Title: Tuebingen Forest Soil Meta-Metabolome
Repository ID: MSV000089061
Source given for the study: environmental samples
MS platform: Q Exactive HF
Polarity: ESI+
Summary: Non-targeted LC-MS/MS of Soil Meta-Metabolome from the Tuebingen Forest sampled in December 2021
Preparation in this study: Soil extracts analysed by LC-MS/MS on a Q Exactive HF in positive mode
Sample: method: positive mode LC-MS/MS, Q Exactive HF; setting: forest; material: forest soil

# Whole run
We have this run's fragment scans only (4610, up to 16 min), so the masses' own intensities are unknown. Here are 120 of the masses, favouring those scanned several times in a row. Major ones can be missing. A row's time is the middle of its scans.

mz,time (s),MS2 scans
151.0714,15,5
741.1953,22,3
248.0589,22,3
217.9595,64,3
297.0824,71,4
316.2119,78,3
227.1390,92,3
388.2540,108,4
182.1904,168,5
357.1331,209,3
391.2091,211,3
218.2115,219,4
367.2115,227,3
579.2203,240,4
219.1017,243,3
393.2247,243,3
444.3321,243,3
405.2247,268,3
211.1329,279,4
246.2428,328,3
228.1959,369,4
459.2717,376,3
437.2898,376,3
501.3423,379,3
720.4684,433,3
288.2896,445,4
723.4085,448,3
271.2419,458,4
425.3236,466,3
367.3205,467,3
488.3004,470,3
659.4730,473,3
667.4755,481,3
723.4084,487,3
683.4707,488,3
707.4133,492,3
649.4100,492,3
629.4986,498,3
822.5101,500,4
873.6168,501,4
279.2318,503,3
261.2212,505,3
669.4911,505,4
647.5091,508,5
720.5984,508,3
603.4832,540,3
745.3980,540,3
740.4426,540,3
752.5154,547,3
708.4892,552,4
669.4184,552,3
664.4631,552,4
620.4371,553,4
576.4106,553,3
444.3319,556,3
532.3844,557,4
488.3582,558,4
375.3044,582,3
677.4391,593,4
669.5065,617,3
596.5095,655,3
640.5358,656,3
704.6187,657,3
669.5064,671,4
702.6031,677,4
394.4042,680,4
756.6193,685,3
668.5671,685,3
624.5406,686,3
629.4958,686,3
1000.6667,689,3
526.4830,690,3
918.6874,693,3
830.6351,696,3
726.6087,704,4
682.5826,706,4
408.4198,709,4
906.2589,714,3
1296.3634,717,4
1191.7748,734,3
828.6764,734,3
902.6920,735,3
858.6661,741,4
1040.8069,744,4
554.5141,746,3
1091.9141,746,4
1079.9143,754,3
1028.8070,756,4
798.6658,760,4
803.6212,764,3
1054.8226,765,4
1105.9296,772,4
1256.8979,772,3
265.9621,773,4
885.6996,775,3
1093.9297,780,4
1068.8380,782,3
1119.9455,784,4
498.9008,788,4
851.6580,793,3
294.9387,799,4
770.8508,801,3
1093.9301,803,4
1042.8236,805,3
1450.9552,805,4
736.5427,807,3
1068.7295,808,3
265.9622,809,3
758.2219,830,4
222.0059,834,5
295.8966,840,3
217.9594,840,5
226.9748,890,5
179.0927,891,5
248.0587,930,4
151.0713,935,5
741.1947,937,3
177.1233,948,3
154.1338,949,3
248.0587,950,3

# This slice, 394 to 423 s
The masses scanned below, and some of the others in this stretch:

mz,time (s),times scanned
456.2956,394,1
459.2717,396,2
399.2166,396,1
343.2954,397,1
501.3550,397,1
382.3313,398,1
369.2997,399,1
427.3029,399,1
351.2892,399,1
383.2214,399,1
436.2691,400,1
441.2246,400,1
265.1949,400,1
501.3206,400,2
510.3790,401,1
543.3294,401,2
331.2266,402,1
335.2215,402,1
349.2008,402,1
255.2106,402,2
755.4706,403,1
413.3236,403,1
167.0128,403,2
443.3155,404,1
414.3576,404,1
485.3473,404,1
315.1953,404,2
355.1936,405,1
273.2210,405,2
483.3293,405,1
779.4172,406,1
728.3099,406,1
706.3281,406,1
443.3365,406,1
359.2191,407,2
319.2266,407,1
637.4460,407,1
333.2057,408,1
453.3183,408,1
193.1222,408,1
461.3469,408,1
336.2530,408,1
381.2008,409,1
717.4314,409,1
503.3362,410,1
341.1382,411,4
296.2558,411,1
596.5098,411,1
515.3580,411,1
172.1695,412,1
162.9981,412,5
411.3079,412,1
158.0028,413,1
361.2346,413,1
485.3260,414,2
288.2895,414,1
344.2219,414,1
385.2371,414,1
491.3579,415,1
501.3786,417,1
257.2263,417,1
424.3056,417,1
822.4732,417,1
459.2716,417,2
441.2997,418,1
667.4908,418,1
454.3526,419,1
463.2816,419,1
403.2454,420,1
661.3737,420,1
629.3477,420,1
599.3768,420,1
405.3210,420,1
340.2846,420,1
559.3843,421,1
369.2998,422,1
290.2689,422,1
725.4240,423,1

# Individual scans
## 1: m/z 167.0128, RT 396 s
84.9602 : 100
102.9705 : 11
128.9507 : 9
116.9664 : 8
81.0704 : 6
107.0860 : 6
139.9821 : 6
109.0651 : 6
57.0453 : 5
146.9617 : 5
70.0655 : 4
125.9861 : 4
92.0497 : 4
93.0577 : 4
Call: Likely inorganic or metal-containing ion. This scan alone may not settle the call. (p = 0.78)

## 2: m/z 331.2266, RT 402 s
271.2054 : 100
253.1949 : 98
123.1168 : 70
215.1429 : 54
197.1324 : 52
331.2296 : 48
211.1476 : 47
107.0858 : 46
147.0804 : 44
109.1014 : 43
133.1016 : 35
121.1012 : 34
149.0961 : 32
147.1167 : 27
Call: Ion formula C21H31O3+; adduct and structure open. (p = 1.00). Likely class: Prenol lipids.
Peak formulas, by exact mass: 107.0858 C8H11+; 109.1014 C8H13+; 147.0804 C10H11O+; 149.0961 C10H13O+; 197.1324 C15H17+; 211.1476 C16H19+; 215.1429 C15H19O+; 253.1949 C19H25+ loss of C2H6O3; 271.2054 C19H27O+ loss of C2H4O2; 331.2296 C21H31O3+ (precursor)

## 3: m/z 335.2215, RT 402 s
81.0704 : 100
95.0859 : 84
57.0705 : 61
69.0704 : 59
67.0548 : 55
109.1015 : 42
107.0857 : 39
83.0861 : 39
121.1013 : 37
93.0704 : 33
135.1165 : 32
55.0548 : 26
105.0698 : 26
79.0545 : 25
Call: Likely formula C20H30O4 ([M+H]+, ion C20H31O4+). This scan alone may not settle the call. (p = 0.82).
Peak formulas, by exact mass: 55.0548 C4H7+; 57.0705 C4H9+; 67.0548 C5H7+; 69.0704 C5H9+; 79.0545 C6H7+; 81.0704 C6H9+; 83.0861 C6H11+; 93.0704 C7H9+; 95.0859 C7H11+; 105.0698 C8H9+; 107.0857 C8H11+; 109.1015 C8H13+

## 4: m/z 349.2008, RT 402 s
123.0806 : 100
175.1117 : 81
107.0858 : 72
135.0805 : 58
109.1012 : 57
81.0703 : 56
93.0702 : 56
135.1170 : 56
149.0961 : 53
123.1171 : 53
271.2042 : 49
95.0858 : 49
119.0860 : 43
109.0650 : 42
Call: Likely formula C20H28O5 ([M+H]+, ion C20H29O5+). (p = 0.87).
Peak formulas, by exact mass: 81.0703 C6H9+; 93.0702 C7H9+; 95.0858 C7H11+; 107.0858 C8H11+; 109.0650 C7H9O+; 109.1012 C8H13+; 119.0860 C9H11+; 123.0806 C8H11O+; 135.0805 C9H11O+; 149.0961 C10H13O+; 175.1117 C12H15O+

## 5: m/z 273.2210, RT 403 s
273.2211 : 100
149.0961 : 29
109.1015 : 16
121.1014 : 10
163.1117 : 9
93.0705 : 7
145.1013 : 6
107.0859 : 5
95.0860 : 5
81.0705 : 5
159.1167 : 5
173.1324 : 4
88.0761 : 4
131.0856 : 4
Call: Ion formula C19H29O+; adduct and structure open. (p = 1.00).
Peak formulas, by exact mass: 81.0705 C6H9+; 93.0705 C7H9+; 95.0860 C7H11+; 107.0859 C8H11+; 109.1015 C8H13+; 131.0856 C10H11+; 149.0961 C10H13O+; 163.1117 C11H15O+; 173.1324 C13H17+; 273.2211 C19H29O+ (precursor)

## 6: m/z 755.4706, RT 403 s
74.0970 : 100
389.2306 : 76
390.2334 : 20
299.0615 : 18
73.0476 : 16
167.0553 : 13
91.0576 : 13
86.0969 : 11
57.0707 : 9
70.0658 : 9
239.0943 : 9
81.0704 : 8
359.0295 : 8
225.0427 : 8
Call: By mass alone: 86.0969 C5H12N+, 81.0704 C6H9+. Formula: undetermined. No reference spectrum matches.

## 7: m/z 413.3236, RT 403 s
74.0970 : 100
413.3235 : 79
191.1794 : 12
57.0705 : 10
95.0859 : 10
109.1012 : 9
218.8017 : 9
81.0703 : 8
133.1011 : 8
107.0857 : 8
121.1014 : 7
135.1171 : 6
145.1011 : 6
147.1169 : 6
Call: By mass alone: 109.1012 C8H13+, 107.0857 C8H11+, 95.0859 C7H11+, 81.0703 C6H9+, 74.0970 C4H12N+. Formula: undetermined. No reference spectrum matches.

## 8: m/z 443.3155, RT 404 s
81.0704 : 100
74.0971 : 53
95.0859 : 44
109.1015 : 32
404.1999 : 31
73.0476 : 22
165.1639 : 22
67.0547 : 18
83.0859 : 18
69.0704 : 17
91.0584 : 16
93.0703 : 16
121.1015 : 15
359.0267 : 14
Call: Ion formula C28H43O4+; adduct and structure open. (p = 0.91).
Peak formulas, by exact mass: 67.0547 C5H7+; 69.0704 C5H9+; 81.0704 C6H9+; 83.0859 C6H11+; 93.0703 C7H9+; 95.0859 C7H11+; 109.1015 C8H13+; 165.1639 C12H21+

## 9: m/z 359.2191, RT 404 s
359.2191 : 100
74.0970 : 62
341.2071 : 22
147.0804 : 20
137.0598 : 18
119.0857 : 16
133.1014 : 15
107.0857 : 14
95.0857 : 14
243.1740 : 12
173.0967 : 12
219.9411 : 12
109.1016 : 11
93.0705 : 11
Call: Ion formula probably C20H32NaO4+. (p = 0.70).
Structure candidates for C20H32O4 [M+Na]+, most likely first: PGB1, CCCCCC(O)C=CC1=C(CCCCCCC(=O)O)C(=O)CC1 (0.10); other (0.90)
Peak formulas, by exact mass: 93.0705 C7H9+; 95.0857 C7H11+; 107.0857 C8H11+; 109.1016 C8H13+; 119.0857 C9H11+; 137.0598 C8H9O2+; 147.0804 C10H11O+; 173.0967 C12H13O+; 243.1740 C17H23O+; 359.2191 C20H32NaO4+ (precursor)

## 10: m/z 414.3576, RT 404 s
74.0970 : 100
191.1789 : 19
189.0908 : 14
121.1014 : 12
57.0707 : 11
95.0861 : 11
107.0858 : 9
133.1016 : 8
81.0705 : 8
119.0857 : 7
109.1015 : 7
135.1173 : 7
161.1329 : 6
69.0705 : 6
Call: Ion formula probably C24H48NO4+. (p = 0.84).
Peak formulas, by exact mass: 57.0707 C4H9+; 69.0705 C5H9+; 81.0705 C6H9+; 95.0861 C7H11+; 107.0858 C8H11+; 109.1015 C8H13+; 119.0857 C9H11+; 161.1329 C12H17+; 191.1789 C14H23+

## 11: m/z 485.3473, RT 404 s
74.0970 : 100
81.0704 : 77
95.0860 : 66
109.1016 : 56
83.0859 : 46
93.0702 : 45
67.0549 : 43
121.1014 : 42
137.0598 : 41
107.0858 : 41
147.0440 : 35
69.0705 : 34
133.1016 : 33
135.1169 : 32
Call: By mass alone: 137.0598 C8H9O2+, 109.1016 C8H13+, 107.0858 C8H11+, 95.0860 C7H11+, 93.0702 C7H9+, 83.0859 C6H11+, 81.0704 C6H9+. Formula: undetermined. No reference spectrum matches.

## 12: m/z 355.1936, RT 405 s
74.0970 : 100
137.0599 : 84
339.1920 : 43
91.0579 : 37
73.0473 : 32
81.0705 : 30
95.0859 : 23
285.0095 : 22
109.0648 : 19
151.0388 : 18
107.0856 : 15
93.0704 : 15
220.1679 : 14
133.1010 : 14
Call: By mass alone: 151.0388 C8H7O3+, 137.0599 C8H9O2+, 109.0648 C7H9O+, 107.0856 C8H11+, 95.0859 C7H11+, 93.0704 C7H9+, 74.0970 C4H12N+. Formula: undetermined. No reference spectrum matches.

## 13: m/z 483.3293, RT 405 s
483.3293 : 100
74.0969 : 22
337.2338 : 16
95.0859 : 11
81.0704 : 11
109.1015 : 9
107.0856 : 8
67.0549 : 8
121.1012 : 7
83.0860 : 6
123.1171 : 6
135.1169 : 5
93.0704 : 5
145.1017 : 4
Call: By mass alone: 109.1015 C8H13+, 107.0856 C8H11+, 95.0859 C7H11+, 93.0704 C7H9+, 83.0860 C6H11+, 81.0704 C6H9+, 74.0969 C4H12N+. Formula: undetermined. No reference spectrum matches.

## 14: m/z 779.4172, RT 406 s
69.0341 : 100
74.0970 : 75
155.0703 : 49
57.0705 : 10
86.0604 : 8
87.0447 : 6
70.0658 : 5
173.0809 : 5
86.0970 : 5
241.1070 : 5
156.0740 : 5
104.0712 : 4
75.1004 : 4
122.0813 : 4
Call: By mass alone: 173.0809 C8H13O4+, 155.0703 C8H11O3+, 86.0604 C4H8NO+. Formula: undetermined. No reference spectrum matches.

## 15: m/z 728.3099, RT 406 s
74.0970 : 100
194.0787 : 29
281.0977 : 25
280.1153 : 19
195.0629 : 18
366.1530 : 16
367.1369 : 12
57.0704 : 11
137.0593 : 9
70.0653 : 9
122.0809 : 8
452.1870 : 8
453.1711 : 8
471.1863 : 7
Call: By mass alone: 122.0809 C4H12NO3+, 74.0970 C4H12N+, 70.0653 C4H8N+, 57.0704 C4H9+. Formula: undetermined. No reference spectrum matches.

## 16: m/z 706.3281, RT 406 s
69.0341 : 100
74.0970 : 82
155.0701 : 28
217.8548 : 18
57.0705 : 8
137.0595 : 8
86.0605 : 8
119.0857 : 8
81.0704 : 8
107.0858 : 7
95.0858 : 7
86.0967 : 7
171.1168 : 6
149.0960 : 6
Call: Ion formula probably C32H52NO16+. (p = 0.63).
Peak formulas, by exact mass: 57.0705 C4H9+; 69.0341 C4H5O+; 81.0704 C6H9+; 95.0858 C7H11+; 107.0858 C8H11+; 119.0857 C9H11+; 137.0595 C8H9O2+; 149.0960 C10H13O+; 155.0701 C8H11O3+; 171.1168 C13H15+

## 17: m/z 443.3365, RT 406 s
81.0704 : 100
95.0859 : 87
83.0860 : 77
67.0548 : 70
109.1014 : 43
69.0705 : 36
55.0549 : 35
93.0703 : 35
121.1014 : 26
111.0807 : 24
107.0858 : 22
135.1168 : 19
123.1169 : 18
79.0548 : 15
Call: By mass alone: 111.0807 C7H11O+, 109.1014 C8H13+, 107.0858 C8H11+, 95.0859 C7H11+, 93.0703 C7H9+, 83.0860 C6H11+, 81.0704 C6H9+, 79.0548 C6H7+. Formula: undetermined. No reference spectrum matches.

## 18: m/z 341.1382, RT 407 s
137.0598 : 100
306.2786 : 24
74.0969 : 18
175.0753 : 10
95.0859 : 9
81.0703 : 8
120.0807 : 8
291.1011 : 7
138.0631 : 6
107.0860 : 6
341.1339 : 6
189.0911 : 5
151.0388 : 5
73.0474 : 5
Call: Ion formula C20H21O5+; adduct and structure open. (p = 1.00).
Peak formulas, by exact mass: 81.0703 C6H9+; 95.0859 C7H11+; 107.0860 C8H11+; 137.0598 C8H9O2+; 151.0388 C8H7O3+; 175.0753 C11H11O2+; 189.0911 C12H13O2+; 291.1011 C19H15O3+

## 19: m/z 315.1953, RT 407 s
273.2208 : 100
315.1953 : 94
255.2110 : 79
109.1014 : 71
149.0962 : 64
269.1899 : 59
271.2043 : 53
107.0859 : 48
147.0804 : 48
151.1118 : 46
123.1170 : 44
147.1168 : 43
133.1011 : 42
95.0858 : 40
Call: Ion formula C20H27O3+; adduct and structure open. (p = 0.99).
Structure candidates for C20H28O4 [M+H-H2O]+, most likely first: CC(C)c1ccc2c(c1)C(OO)CC1C(C)(C(=O)O)CCCC21C (0.06); CC(C)(O)c1ccc2c(c1)C(O)CC1C(C)(C(=O)O)CCCC21C (0.04); other (0.90)
Peak formulas, by exact mass: 95.0858 C7H11+; 107.0859 C8H11+; 109.1014 C8H13+; 147.0804 C10H11O+; 149.0962 C10H13O+; 151.1118 C10H15O+; 269.1899 C19H25O+ loss of CH2O2; 315.1953 C20H27O3+ (precursor)

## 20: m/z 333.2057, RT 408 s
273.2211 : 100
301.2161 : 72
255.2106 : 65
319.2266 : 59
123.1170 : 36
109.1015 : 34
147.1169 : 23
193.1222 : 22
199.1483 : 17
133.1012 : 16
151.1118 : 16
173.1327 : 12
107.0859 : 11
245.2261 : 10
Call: Ion formula C20H29O4+; adduct and structure open. (p = 1.00).
Peak formulas, by exact mass: 107.0859 C8H11+; 109.1015 C8H13+; 151.1118 C10H15O+; 173.1327 C13H17+; 193.1222 C12H17O2+; 199.1483 C15H19+; 245.2261 C18H29+ loss of C2O4; 255.2106 C19H27+ loss of CH2O4

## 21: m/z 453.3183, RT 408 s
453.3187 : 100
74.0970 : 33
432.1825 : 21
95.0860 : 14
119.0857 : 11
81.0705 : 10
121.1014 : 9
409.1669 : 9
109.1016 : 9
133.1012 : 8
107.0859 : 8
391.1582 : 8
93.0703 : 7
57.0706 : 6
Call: By mass alone: 119.0857 C9H11+, 109.1016 C8H13+, 107.0859 C8H11+, 95.0860 C7H11+, 93.0703 C7H9+. Formula: undetermined. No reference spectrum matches.

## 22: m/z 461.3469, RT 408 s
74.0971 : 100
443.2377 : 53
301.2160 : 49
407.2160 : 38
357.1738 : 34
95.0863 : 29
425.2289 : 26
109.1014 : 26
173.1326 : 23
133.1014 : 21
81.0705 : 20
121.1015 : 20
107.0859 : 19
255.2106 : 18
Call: By mass alone: 173.1326 C13H17+, 109.1014 C8H13+, 107.0859 C8H11+. Formula: undetermined. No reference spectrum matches.

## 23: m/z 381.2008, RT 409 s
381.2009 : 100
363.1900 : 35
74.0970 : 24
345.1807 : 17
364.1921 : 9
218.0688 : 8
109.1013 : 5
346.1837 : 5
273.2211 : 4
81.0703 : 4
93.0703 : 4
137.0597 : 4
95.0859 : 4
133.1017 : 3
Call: Precursor loses H2O to 363.1900, 2 H2O to 345.1807. By mass alone: 137.0597 C8H9O2+, 109.1013 C8H13+, 95.0859 C7H11+, 93.0703 C7H9+, 81.0703 C6H9+. Formula: undetermined. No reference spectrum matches.

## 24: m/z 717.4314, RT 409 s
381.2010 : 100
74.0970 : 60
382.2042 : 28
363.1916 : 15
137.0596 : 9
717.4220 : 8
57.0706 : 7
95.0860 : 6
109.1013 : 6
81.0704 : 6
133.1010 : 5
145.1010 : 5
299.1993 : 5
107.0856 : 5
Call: By mass alone: 109.1013 C8H13+, 95.0860 C7H11+, 81.0704 C6H9+, 74.0970 C4H12N+. Formula: undetermined. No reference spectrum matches.

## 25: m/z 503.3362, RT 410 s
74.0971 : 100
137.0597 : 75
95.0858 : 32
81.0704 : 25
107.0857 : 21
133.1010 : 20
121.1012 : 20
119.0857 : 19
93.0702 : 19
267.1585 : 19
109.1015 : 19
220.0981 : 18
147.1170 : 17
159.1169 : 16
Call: Ion formula C30H47O6+; adduct and structure open. (p = 0.97).
Peak formulas, by exact mass: 81.0704 C6H9+; 93.0702 C7H9+; 95.0858 C7H11+; 107.0857 C8H11+; 109.1015 C8H13+; 119.0857 C9H11+; 137.0597 C8H9O2+; 267.1585 C15H23O4+

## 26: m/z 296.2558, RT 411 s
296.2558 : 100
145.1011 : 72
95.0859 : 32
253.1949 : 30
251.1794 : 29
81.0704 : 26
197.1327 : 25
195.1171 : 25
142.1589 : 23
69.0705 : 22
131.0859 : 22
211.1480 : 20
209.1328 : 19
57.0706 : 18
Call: Ion formula C16H35NNaO2+; adduct and structure open. Another ion of the same compound would help confirm this.

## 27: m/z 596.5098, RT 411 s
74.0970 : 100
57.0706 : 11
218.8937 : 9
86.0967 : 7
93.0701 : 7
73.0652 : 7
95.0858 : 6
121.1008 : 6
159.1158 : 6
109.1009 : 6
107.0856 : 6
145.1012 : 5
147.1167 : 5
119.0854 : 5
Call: By mass alone: 119.0854 C9H11+, 109.1009 C8H13+, 107.0856 C8H11+, 95.0858 C7H11+, 93.0701 C7H9+, 86.0967 C5H12N+, 73.0652 C4H9O+. Formula: undetermined. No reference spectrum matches.

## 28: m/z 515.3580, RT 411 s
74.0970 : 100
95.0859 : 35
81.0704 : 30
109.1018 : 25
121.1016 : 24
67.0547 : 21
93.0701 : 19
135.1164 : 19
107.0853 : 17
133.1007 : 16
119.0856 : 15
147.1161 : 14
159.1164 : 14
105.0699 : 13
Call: By mass alone: 119.0856 C9H11+, 107.0853 C8H11+, 105.0699 C8H9+, 95.0859 C7H11+, 93.0701 C7H9+, 81.0704 C6H9+, 67.0547 C5H7+. Formula: undetermined. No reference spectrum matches.

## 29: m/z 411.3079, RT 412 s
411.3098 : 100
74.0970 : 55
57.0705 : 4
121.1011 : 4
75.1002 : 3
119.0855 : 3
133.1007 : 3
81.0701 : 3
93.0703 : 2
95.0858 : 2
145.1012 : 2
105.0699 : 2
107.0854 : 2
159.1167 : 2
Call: By mass alone: 119.0855 C9H11+. Formula: undetermined. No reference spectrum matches.

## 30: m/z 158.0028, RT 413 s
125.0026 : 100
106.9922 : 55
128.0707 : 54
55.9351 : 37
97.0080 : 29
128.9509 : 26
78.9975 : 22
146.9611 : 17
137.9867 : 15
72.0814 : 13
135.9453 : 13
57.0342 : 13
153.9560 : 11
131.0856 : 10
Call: Formula: undetermined. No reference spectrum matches.

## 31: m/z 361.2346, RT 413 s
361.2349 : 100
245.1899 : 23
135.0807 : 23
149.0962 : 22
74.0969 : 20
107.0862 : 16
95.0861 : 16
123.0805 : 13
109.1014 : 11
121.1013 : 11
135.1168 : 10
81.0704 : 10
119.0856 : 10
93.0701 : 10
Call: Likely formula C20H34O4 ([M+Na]+, ion C20H34NaO4+). This scan alone may not settle the call. (p = 0.87).
Peak formulas, by exact mass: 81.0704 C6H9+; 93.0701 C7H9+; 95.0861 C7H11+; 107.0862 C8H11+; 109.1014 C8H13+; 119.0856 C9H11+; 123.0805 C8H11O+; 135.0807 C9H11O+; 149.0962 C10H13O+; 245.1899 C17H25O+; 361.2349 C20H34NaO4+ (precursor)

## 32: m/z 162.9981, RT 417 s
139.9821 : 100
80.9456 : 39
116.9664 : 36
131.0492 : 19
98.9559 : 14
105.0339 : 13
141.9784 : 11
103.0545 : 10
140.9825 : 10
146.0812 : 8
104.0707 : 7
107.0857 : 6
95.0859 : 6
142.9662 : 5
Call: Likely inorganic or metal-containing ion. This scan alone may not settle the call. (p = 0.78)

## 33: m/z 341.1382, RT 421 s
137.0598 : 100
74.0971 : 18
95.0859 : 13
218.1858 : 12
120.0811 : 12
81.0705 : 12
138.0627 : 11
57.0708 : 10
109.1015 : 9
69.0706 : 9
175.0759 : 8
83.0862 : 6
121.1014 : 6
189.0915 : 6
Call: By mass alone: 137.0598 C8H9O2+, 120.0811 C8H10N+, 109.1015 C8H13+, 95.0859 C7H11+. Formula: undetermined. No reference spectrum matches.

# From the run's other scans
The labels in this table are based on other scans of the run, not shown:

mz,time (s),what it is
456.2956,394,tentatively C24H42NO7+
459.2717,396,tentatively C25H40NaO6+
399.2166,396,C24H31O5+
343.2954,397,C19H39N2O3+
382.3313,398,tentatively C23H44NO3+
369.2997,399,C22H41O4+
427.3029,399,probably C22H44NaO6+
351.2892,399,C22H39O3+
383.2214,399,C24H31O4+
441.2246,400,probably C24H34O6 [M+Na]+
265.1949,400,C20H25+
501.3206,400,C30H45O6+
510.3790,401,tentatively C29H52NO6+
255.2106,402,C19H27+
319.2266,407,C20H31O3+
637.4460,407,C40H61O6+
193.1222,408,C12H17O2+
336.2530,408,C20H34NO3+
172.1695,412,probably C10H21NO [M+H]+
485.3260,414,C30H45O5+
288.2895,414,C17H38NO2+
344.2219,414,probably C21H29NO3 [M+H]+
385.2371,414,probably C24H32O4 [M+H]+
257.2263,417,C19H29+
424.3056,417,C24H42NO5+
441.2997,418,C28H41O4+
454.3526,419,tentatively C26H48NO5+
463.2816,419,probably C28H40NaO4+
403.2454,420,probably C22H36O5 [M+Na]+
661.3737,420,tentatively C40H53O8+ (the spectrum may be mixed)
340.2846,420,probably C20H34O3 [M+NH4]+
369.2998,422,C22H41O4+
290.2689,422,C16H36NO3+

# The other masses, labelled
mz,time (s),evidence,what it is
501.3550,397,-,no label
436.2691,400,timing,probably [M+NH4]+ of the molecule that gives 441.2246 (C24H34O6)
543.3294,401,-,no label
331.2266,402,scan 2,C21H31O3+
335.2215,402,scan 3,probably C20H30O4 [M+H]+
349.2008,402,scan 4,probably C20H28O5 [M+H]+
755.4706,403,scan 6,no label
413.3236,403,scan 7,no label
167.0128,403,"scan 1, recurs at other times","probably an inorganic or metal-containing ion (perhaps background, or a peak's tail)"
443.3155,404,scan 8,C28H43O4+
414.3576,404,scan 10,tentatively C24H48NO4+
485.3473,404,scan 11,no label
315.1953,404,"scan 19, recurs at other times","C20H27O3+ (perhaps background, or a peak's tail)"
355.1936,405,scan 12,no label
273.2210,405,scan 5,C19H29O+
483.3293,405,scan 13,no label
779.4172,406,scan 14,no label
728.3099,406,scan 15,no label
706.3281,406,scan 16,tentatively C32H52NO16+
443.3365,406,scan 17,no label
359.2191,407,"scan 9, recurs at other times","tentatively C20H32NaO4+ (perhaps background, or a peak's tail)"
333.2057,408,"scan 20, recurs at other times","C20H29O4+ (perhaps background, or a peak's tail)"
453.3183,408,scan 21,no label
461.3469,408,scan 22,no label
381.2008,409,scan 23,no label
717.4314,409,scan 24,no label
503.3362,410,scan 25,C30H47O6+
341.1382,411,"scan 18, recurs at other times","C20H21O5+ (perhaps background, or a peak's tail)"
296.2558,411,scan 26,probably C16H35NNaO2+
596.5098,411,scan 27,no label
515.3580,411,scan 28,no label
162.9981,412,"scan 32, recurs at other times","probably an inorganic or metal-containing ion (perhaps background, or a peak's tail)"
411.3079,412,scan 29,no label
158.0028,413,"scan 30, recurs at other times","no label (perhaps background, or a peak's tail)"
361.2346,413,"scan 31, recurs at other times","probably C20H34O4 [M+Na]+ (perhaps background, or a peak's tail)"
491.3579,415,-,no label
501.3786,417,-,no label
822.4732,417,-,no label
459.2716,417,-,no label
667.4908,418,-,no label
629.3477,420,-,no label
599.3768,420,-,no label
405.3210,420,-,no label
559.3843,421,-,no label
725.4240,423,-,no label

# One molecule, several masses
- At 400 s, 2 masses probably come from one molecule, C24H34O6: 441.2246 [M+Na]+ and 436.2691 [M+NH4]+.